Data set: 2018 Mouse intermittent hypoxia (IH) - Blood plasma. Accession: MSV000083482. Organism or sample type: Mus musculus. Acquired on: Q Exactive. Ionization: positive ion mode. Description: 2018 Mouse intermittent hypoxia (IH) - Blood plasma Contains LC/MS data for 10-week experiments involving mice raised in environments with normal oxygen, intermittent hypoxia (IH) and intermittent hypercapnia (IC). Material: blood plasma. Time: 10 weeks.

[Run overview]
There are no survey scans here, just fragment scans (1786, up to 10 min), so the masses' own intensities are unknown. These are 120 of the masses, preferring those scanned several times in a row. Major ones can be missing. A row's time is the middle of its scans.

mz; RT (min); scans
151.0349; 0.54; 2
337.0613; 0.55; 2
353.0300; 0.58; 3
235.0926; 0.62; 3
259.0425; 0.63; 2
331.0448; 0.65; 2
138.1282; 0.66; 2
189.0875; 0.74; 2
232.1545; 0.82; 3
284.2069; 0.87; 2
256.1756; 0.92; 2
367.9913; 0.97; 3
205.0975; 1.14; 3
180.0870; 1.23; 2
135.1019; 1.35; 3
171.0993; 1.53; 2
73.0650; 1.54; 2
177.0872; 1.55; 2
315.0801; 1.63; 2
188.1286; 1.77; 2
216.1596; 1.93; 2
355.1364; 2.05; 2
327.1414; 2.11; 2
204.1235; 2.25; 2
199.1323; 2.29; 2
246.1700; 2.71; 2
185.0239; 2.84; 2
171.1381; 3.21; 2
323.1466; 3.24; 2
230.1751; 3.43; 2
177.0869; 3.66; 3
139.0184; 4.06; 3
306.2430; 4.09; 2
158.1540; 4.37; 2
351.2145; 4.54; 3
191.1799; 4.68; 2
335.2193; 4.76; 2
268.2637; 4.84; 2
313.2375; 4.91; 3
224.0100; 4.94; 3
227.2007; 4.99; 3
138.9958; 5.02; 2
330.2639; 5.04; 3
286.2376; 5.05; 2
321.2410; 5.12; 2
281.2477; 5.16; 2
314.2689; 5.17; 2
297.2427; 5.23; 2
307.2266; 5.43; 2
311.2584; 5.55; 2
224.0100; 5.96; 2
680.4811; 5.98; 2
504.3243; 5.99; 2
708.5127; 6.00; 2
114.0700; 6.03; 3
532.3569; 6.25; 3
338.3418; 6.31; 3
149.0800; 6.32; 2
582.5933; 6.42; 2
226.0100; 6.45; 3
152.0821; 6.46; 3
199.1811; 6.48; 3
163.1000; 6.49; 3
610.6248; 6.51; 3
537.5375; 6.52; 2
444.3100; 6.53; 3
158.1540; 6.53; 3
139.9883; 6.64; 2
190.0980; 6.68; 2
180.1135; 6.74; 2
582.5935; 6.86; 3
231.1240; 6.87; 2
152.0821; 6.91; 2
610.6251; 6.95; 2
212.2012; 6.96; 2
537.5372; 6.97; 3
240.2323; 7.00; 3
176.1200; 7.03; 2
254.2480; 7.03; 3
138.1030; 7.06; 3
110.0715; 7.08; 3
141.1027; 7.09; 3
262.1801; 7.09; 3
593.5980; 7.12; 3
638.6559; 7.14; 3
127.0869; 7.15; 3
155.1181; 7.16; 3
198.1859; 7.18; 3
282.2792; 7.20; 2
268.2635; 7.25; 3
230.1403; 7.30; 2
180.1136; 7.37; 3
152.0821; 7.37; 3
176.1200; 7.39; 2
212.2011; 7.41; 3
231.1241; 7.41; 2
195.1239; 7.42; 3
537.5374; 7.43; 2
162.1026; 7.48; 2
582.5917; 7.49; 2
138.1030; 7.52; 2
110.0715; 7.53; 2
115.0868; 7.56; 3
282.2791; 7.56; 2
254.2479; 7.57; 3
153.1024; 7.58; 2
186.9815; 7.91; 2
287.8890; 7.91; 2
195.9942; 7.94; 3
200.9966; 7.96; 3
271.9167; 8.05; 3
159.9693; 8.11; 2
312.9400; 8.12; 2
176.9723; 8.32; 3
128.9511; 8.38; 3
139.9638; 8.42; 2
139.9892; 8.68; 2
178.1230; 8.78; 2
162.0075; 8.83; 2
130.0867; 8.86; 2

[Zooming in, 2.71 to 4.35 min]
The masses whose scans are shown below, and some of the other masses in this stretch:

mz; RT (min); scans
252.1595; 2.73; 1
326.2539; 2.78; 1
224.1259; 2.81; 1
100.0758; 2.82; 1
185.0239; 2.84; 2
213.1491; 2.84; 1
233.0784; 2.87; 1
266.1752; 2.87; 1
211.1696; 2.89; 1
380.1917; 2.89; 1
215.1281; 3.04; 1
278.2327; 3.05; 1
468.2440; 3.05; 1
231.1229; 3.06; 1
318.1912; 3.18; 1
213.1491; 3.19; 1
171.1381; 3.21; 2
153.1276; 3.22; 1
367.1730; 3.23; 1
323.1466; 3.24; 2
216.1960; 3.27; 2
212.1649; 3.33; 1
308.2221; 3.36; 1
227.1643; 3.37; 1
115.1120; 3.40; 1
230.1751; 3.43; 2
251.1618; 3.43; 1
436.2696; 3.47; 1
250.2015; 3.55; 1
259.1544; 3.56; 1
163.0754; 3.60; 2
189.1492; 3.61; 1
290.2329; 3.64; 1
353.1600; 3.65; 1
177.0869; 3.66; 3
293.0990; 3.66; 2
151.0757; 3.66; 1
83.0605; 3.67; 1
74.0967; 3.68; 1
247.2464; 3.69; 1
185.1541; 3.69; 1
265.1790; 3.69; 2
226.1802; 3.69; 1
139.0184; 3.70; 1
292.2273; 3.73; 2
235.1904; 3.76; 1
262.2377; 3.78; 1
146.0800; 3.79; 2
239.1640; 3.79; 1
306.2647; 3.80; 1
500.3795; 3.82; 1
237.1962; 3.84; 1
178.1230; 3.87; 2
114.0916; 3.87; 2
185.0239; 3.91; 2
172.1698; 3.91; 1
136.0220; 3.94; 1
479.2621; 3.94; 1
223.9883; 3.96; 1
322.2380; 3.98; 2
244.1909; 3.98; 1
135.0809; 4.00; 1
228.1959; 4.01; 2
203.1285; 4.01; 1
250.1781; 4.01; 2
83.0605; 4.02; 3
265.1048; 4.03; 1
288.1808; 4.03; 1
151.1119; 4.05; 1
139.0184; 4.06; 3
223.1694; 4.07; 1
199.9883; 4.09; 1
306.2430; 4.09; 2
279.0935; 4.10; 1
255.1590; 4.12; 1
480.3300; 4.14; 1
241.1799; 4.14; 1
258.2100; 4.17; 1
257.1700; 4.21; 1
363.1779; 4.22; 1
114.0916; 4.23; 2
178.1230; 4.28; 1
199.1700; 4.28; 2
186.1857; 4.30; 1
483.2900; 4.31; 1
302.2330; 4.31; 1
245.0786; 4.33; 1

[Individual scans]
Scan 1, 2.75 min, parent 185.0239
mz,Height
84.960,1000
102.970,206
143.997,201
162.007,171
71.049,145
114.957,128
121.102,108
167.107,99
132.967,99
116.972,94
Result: Likely inorganic or metal-containing ion. A better scan would help confirm this.

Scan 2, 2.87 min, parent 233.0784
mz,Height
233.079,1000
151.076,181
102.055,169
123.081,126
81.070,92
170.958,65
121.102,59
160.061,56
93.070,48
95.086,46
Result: Likely formula C11H14O4 ([M+Na]+, ion C11H14NaO4+).
Structure candidates for C11H14O4 [M+Na]+, most likely first: 17% COc1ccc(CCC(=O)O)cc1OC; 83% something else
Assigned peaks: 233.079 C11H14NaO4+ (precursor); 151.076 C9H11O2+; 123.081 C8H11O+; 121.102 C9H13+; 95.086 C7H11+; 93.070 C7H9+; 81.070 C6H9+

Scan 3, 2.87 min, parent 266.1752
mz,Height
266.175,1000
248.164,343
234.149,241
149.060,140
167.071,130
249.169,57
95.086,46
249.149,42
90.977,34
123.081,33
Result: The ion is C15H24NO3+.
Assigned peaks: 266.175 C15H24NO3+ (precursor); 249.149 C15H21O3+; 248.164 C15H22NO2+; 234.149 C14H20NO2+; 167.071 C9H11O3+; 149.060 C9H9O2+; 123.081 C8H11O+; 95.086 C7H11+

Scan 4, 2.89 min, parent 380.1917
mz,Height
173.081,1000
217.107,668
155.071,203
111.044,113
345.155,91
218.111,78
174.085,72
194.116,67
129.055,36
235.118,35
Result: [M+NH4]+ of C16H26O9, probably O=C(O)CCCCC(=O)OCCOCCOC(=O)CCCCC(=O)O.
Structure candidates for C16H26O9 [M+NH4]+, most likely first: 77% O=C(O)CCCCC(=O)OCCOCCOC(=O)CCCCC(=O)O; 23% something else
Assigned peaks: 345.155 C16H25O8+; 217.107 C10H17O5+ (*CCOCCOC(=O)CCCCC(=O)O); 173.081 C8H13O4+ (*CCOC(=O)CCCCC(=O)O); 155.071 C8H11O3+; 111.044 C6H7O2+

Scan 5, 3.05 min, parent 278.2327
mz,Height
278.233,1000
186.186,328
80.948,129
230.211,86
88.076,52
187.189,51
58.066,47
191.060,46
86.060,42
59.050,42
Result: Likely formula C14H31NO4 ([M+H]+, ion C14H32NO4+). Likely class: Organonitrogen compounds.
Structure candidates for C14H31NO4 [M+H]+, most likely first: 18% CCCCCCCC[N+]([O-])(CCO)CCOCCO (in silico); 4% 3-[2,3-dihydroxypropyl(octyl)amino]propane-1,2-diol, CCCCCCCCN(CC(O)CO)CC(O)CO; 78% something else
Assigned peaks: 278.233 C14H32NO4+ (precursor); 230.211 C13H28NO2+; 186.186 C11H24NO+; 88.076 C4H10NO+; 86.060 C4H8NO+; 59.050 C3H7O+; 58.066 C3H8N+

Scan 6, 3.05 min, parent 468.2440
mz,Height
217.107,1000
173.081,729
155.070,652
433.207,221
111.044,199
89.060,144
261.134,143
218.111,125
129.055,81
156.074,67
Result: Likely formula C20H34O11 ([M+NH4]+, ion C20H38NO11+). Likely class: Carboxylic acids and derivatives.
Structure candidates for C20H34O11 [M+NH4]+, most likely first: 7% O=C(O)CCCCC(=O)OCCOCCOCCOCCOC(=O)CCCCC(=O)O; 5% O=C(CCCCC(=O)OCCOCCOC(=O)CCCCC(=O)OCCO)OCCO (in silico); 88% something else
Assigned peaks: 433.207 C20H33O10+; 261.134 C12H21O6+; 217.107 C10H17O5+; 173.081 C8H13O4+; 155.070 C8H11O3+; 129.055 C6H9O3+; 111.044 C6H7O2+; 89.060 C4H9O2+

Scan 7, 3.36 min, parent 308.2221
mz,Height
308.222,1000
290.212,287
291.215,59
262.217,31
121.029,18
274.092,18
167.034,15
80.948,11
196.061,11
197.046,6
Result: Likely formula C18H29NO3 ([M+H]+, ion C18H30NO3+).
Structure candidates for C18H29NO3 [M+H]+, most likely first: 6% 1-hydroxy-12-(5-hydroxy-6-methylpyridin-2-yl)dodecan-6-one, Cc1nc(CCCCCCC(=O)CCCCCO)ccc1O; 4% 12-(4-hydroxyanilino)dodecanoic acid, O=C(O)CCCCCCCCCCCNc1ccc(O)cc1; 3% O=C(O)CC1(CN2CC3(CCCCC3)CC2=O)CCCCC1; 87% something else
Assigned peaks: 308.222 C18H30NO3+ (precursor); 290.212 C18H28NO2+; 262.217 C17H28NO+; 121.029 C7H5O2+

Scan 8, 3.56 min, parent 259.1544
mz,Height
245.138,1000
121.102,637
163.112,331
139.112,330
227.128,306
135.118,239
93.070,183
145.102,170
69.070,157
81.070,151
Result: Likely formula C13H22O5 ([M+H]+, ion C13H23O5+).
Assigned peaks: 245.138 C12H21O5+; 227.128 C12H19O4+; 163.112 C11H15O+; 145.102 C11H13+; 139.112 C9H15O+; 135.118 C10H15+; 121.102 C9H13+; 93.070 C7H9+; 81.070 C6H9+; 69.070 C5H9+

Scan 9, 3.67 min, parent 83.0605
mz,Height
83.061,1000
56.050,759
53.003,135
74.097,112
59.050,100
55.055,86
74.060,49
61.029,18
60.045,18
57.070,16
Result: Likely formula C4H6N2 ([M+H]+, ion C4H7N2+).
Structure candidates for C4H6N2 [M+H]+, most likely first: 42% Fomepizole, Cc1cn[nH]c1; 8% 4-methylimidazole, Cc1cnc[nH]1; 50% something else
Assigned peaks: 83.061 C4H7N2+ (precursor); 56.050 C3H6N+

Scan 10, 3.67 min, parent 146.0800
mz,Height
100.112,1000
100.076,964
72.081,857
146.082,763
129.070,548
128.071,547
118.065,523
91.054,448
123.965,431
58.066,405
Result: Likely formula C6H11NO3 ([M+H]+, ion C6H12NO3+).
Assigned peaks: 146.082 C6H12NO3+ (precursor); 128.071 C6H10NO2+; 100.076 C5H10NO+; 72.081 C4H10N+; 58.066 C3H8N+

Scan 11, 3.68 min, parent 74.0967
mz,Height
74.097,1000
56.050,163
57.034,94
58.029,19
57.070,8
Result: Ion formula probably C4H12N+.

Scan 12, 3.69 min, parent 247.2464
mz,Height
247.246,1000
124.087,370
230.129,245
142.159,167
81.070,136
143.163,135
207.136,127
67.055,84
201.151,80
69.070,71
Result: Unknown.

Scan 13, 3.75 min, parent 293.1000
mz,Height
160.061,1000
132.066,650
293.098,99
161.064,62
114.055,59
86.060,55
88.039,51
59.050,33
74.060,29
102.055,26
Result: Fragments with one fitting formula: 160.061 C6H10NO4+, 132.066 C5H10NO3+, 114.055 C5H8NO2+, 88.039 C3H6NO2+, 86.060 C4H8NO+.

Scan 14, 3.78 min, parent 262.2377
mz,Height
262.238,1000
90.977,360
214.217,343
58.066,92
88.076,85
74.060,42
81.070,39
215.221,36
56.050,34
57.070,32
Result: The ion is C14H32NO3+.
Structure candidates for C14H32NO3 [M]+, most likely first: 15% CCCCCCCCCC[N+](O)(CCO)CCO (in silico); 85% something else
Assigned peaks: 262.238 C14H32NO3+ (precursor); 214.217 C13H28NO+; 88.076 C4H10NO+; 81.070 C6H9+; 74.060 C3H8NO+; 58.066 C3H8N+; 57.070 C4H9+; 56.050 C3H6N+

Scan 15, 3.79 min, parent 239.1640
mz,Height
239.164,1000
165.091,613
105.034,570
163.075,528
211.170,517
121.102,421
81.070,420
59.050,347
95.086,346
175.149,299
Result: The ion is C14H23O3+.
Assigned peaks: 239.164 C14H23O3+ (precursor); 211.170 C13H23O2+; 175.149 C13H19+; 165.091 C10H13O2+; 121.102 C9H13+; 105.034 C7H5O+; 95.086 C7H11+; 81.070 C6H9+; 59.050 C3H7O+

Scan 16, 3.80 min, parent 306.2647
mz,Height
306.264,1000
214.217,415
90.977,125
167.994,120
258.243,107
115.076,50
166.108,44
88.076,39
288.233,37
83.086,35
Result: Fragments with one fitting formula: 166.108 C6H16NO4+, 88.076 C4H10NO+, 83.086 C6H11+.

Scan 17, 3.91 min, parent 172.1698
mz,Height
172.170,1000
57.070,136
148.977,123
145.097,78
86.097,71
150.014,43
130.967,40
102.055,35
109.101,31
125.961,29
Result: Likely formula C10H21NO ([M+H]+, ion C10H22NO+).

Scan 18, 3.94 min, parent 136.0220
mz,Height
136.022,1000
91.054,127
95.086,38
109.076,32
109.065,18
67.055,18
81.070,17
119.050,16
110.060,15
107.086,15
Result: Ion formula probably C7H6NS+. This spectrum alone may not be enough to confirm it.

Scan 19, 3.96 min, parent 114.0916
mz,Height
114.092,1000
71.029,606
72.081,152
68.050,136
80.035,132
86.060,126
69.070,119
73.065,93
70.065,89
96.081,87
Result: Likely formula C6H11NO ([M+H]+, ion C6H12NO+).
Assigned peaks: 114.092 C6H12NO+ (precursor); 96.081 C6H10N+; 86.060 C4H8NO+; 73.065 C4H9O+; 72.081 C4H10N+; 70.065 C4H8N+; 69.070 C5H9+; 68.050 C4H6N+

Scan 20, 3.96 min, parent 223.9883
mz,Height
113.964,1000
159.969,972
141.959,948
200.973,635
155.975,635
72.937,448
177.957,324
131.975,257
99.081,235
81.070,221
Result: Likely inorganic or metal-containing ion. A better scan would help confirm this.

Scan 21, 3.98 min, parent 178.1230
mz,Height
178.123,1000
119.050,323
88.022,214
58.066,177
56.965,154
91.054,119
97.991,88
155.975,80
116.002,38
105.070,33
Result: Ion formula probably C11H16NO+.
Structure candidates for C11H16NO [M]+, most likely first: 10% trimethyl(phenacyl)azanium, C[N+](C)(C)CC(=O)c1ccccc1; 7% (2-formylphenyl)methyl-trimethylazanium, C[N+](C)(C)Cc1ccccc1C=O; 6% (3-formylphenyl)methyl-trimethylazanium, C[N+](C)(C)Cc1cccc(C=O)c1; 5% (4-formylphenyl)methyl-trimethylazanium, C[N+](C)(C)Cc1ccc(C=O)cc1; 72% something else
Assigned peaks: 178.123 C11H16NO+ (precursor); 119.050 C8H7O+; 105.070 C8H9+; 91.054 C7H7+; 58.066 C3H8N+

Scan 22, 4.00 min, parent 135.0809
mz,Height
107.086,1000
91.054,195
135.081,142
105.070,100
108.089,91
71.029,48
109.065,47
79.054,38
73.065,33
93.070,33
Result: Likely formula C9H10O ([M+H]+, ion C9H11O+). Likely class: Benzene and substituted derivatives.
Structure candidates for C9H10O [M+H]+, most likely first: 15% 3,4-Dimethylbenzaldehyde, Cc1ccc(C=O)cc1C; 7% 2,4-Dimethylbenzaldehyde, Cc1ccc(C=O)c(C)c1; 4% 3,5-Dimethylbenzaldehyde, Cc1cc(C)cc(C=O)c1; 74% something else
Assigned peaks: 135.081 C9H11O+ (precursor); 109.065 C7H9O+; 107.086 C8H11+; 105.070 C8H9+; 91.054 C7H7+

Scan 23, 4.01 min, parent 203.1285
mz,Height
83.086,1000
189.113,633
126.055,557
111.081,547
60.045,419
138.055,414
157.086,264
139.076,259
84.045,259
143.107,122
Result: Likely formula C10H18O4 ([M+H]+, ion C10H19O4+).
Structure candidates for C10H18O4 [M+H]+, most likely first: 7% Dimethyl suberate, COC(=O)CCCCCCC(=O)OC; 3% Sebacic acid, O=C(O)CCCCCCCCC(=O)O; 90% something else
Assigned peaks: 189.113 C9H17O4+; 157.086 C8H13O3+; 143.107 C8H15O2+; 139.076 C8H11O2+; 111.081 C7H11O+; 83.086 C6H11+

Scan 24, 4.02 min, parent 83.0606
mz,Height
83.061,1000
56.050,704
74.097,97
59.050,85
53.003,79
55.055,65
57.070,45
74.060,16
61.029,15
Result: Likely formula C4H6N2 ([M+H]+, ion C4H7N2+).
Structure candidates for C4H6N2 [M+H]+, most likely first: 42% Fomepizole, Cc1cn[nH]c1; 8% 4-methylimidazole, Cc1cnc[nH]1; 50% something else
Assigned peaks: 83.061 C4H7N2+ (precursor); 56.050 C3H6N+

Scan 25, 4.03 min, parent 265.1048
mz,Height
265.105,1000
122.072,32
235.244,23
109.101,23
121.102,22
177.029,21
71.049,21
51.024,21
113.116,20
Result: Ion formula probably C12H18NaO5+. A better scan would help confirm this.

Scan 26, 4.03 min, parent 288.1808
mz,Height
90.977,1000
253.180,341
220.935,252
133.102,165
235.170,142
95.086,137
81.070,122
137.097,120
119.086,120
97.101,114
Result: Ion formula probably C14H26NO5+. This spectrum alone may not be enough to confirm it. Much of the strong signal is not assigned to this ion.

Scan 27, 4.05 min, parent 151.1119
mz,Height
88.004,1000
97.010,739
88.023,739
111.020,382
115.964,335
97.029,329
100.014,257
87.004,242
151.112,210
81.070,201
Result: The ion is C10H15O+. A better scan would help confirm this. Much of the strong signal is not assigned to this ion.

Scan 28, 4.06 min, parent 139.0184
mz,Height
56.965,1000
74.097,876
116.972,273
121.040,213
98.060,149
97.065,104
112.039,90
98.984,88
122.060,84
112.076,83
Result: Not annotated.

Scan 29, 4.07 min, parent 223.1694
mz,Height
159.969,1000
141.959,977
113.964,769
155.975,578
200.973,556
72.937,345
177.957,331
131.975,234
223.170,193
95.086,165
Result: Ion formula probably C14H23O2+. Much of the strong signal is not assigned to this ion.

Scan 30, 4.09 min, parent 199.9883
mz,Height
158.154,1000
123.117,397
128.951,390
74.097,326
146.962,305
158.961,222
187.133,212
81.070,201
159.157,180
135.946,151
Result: Probably not a sample metabolite as such: iron adduct ion, FeC5H8N2O3+.

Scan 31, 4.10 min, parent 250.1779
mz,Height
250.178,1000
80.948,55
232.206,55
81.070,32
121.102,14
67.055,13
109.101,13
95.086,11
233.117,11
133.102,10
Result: The ion is C13H25NNaO2+. This ion alone may not settle the call.

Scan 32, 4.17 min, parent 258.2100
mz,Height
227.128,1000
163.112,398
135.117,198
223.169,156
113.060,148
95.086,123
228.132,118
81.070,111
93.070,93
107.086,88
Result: Unknown.

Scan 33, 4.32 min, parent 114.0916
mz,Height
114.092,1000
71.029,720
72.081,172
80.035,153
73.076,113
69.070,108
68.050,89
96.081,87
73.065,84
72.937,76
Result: Likely formula C6H11NO ([M+H]+, ion C6H12NO+).

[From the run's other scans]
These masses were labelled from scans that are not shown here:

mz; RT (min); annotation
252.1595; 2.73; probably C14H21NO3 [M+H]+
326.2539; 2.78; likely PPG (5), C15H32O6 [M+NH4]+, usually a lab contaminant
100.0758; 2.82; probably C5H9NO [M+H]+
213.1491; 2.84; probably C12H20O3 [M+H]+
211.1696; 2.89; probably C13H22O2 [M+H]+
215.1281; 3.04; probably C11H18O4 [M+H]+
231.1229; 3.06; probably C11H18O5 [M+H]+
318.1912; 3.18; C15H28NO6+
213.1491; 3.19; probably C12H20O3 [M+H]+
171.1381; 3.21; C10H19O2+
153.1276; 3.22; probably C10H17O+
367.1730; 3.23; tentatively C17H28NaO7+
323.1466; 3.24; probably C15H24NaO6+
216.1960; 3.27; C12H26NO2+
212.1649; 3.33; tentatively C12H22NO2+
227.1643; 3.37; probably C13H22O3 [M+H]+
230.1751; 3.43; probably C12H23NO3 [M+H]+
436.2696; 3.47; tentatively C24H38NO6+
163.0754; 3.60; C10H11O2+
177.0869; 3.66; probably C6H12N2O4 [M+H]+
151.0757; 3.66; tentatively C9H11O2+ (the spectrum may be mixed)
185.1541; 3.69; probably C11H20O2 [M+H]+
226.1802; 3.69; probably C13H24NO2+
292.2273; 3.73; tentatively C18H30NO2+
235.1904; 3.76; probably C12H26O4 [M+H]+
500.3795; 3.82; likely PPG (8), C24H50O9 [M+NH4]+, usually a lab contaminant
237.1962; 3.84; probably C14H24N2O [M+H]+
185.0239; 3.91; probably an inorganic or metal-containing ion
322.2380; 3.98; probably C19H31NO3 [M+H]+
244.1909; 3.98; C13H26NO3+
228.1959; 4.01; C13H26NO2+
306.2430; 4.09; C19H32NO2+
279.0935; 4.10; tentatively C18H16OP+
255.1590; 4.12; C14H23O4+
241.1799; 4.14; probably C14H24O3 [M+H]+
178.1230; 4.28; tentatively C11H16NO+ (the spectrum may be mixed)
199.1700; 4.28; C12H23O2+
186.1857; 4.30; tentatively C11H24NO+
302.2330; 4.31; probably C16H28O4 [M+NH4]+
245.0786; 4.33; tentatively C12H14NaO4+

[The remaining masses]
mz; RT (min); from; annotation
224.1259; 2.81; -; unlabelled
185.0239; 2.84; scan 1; probably an inorganic or metal-containing ion
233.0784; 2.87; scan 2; probably C11H14O4 [M+Na]+
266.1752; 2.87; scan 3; C15H24NO3+
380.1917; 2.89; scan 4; likely O=C(O)CCCCC(=O)OCCOCCOC(=O)CCCCC(=O)O, C16H26O9 [M+NH4]+, usually a lab contaminant
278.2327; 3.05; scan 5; probably C14H31NO4 [M+H]+
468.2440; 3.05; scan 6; probably C20H34O11 [M+NH4]+
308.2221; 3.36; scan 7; probably C18H29NO3 [M+H]+
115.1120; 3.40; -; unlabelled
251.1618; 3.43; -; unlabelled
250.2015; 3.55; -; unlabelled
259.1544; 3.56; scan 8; probably C13H22O5 [M+H]+
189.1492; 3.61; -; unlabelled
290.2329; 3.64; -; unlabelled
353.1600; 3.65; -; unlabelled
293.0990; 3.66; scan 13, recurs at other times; unlabelled (perhaps background, or a peak's tail)
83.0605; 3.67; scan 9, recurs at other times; probably C4H6N2 [M+H]+ (perhaps background, or a peak's tail)
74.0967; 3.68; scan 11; tentatively C4H12N+
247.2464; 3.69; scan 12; unlabelled
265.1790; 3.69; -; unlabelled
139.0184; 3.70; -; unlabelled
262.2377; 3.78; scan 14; C14H32NO3+
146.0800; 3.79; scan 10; probably C6H11NO3 [M+H]+
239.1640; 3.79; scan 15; C14H23O3+
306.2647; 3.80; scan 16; unlabelled
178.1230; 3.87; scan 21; tentatively C11H16NO+
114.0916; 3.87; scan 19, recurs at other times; probably C6H11NO [M+H]+ (perhaps background, or a peak's tail)
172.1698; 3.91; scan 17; probably C10H21NO [M+H]+
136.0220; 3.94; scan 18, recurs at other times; tentatively C7H6NS+ (perhaps background, or a peak's tail)
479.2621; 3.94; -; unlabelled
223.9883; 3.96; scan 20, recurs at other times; probably an inorganic or metal-containing ion (perhaps background, or a peak's tail)
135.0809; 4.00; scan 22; probably C9H10O [M+H]+
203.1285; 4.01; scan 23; probably C10H18O4 [M+H]+
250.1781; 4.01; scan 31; probably C13H25NNaO2+
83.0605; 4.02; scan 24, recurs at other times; probably C4H6N2 [M+H]+ (perhaps background, or a peak's tail)
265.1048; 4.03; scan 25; tentatively C12H18NaO5+
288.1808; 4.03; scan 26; tentatively C14H26NO5+ (the spectrum may be mixed)
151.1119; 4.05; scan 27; probably C10H15O+ (the spectrum may be mixed)
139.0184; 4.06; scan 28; unlabelled
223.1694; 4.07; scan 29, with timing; probably [M+H-H2O]+ of the molecule that gives 241.1799 (C14H24O3)
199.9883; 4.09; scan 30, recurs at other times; probably an iron adduct ion (perhaps background, or a peak's tail)
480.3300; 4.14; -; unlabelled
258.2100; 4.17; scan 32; unlabelled
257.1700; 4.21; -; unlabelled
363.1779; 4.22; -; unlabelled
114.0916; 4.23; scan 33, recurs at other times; probably C6H11NO [M+H]+ (perhaps background, or a peak's tail)
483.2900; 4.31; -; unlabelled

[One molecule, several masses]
- At 4.14 min, 2 masses probably come from one molecule, C14H24O3: 241.1799 [M+H]+ and 223.1694 [M+H-H2O]+.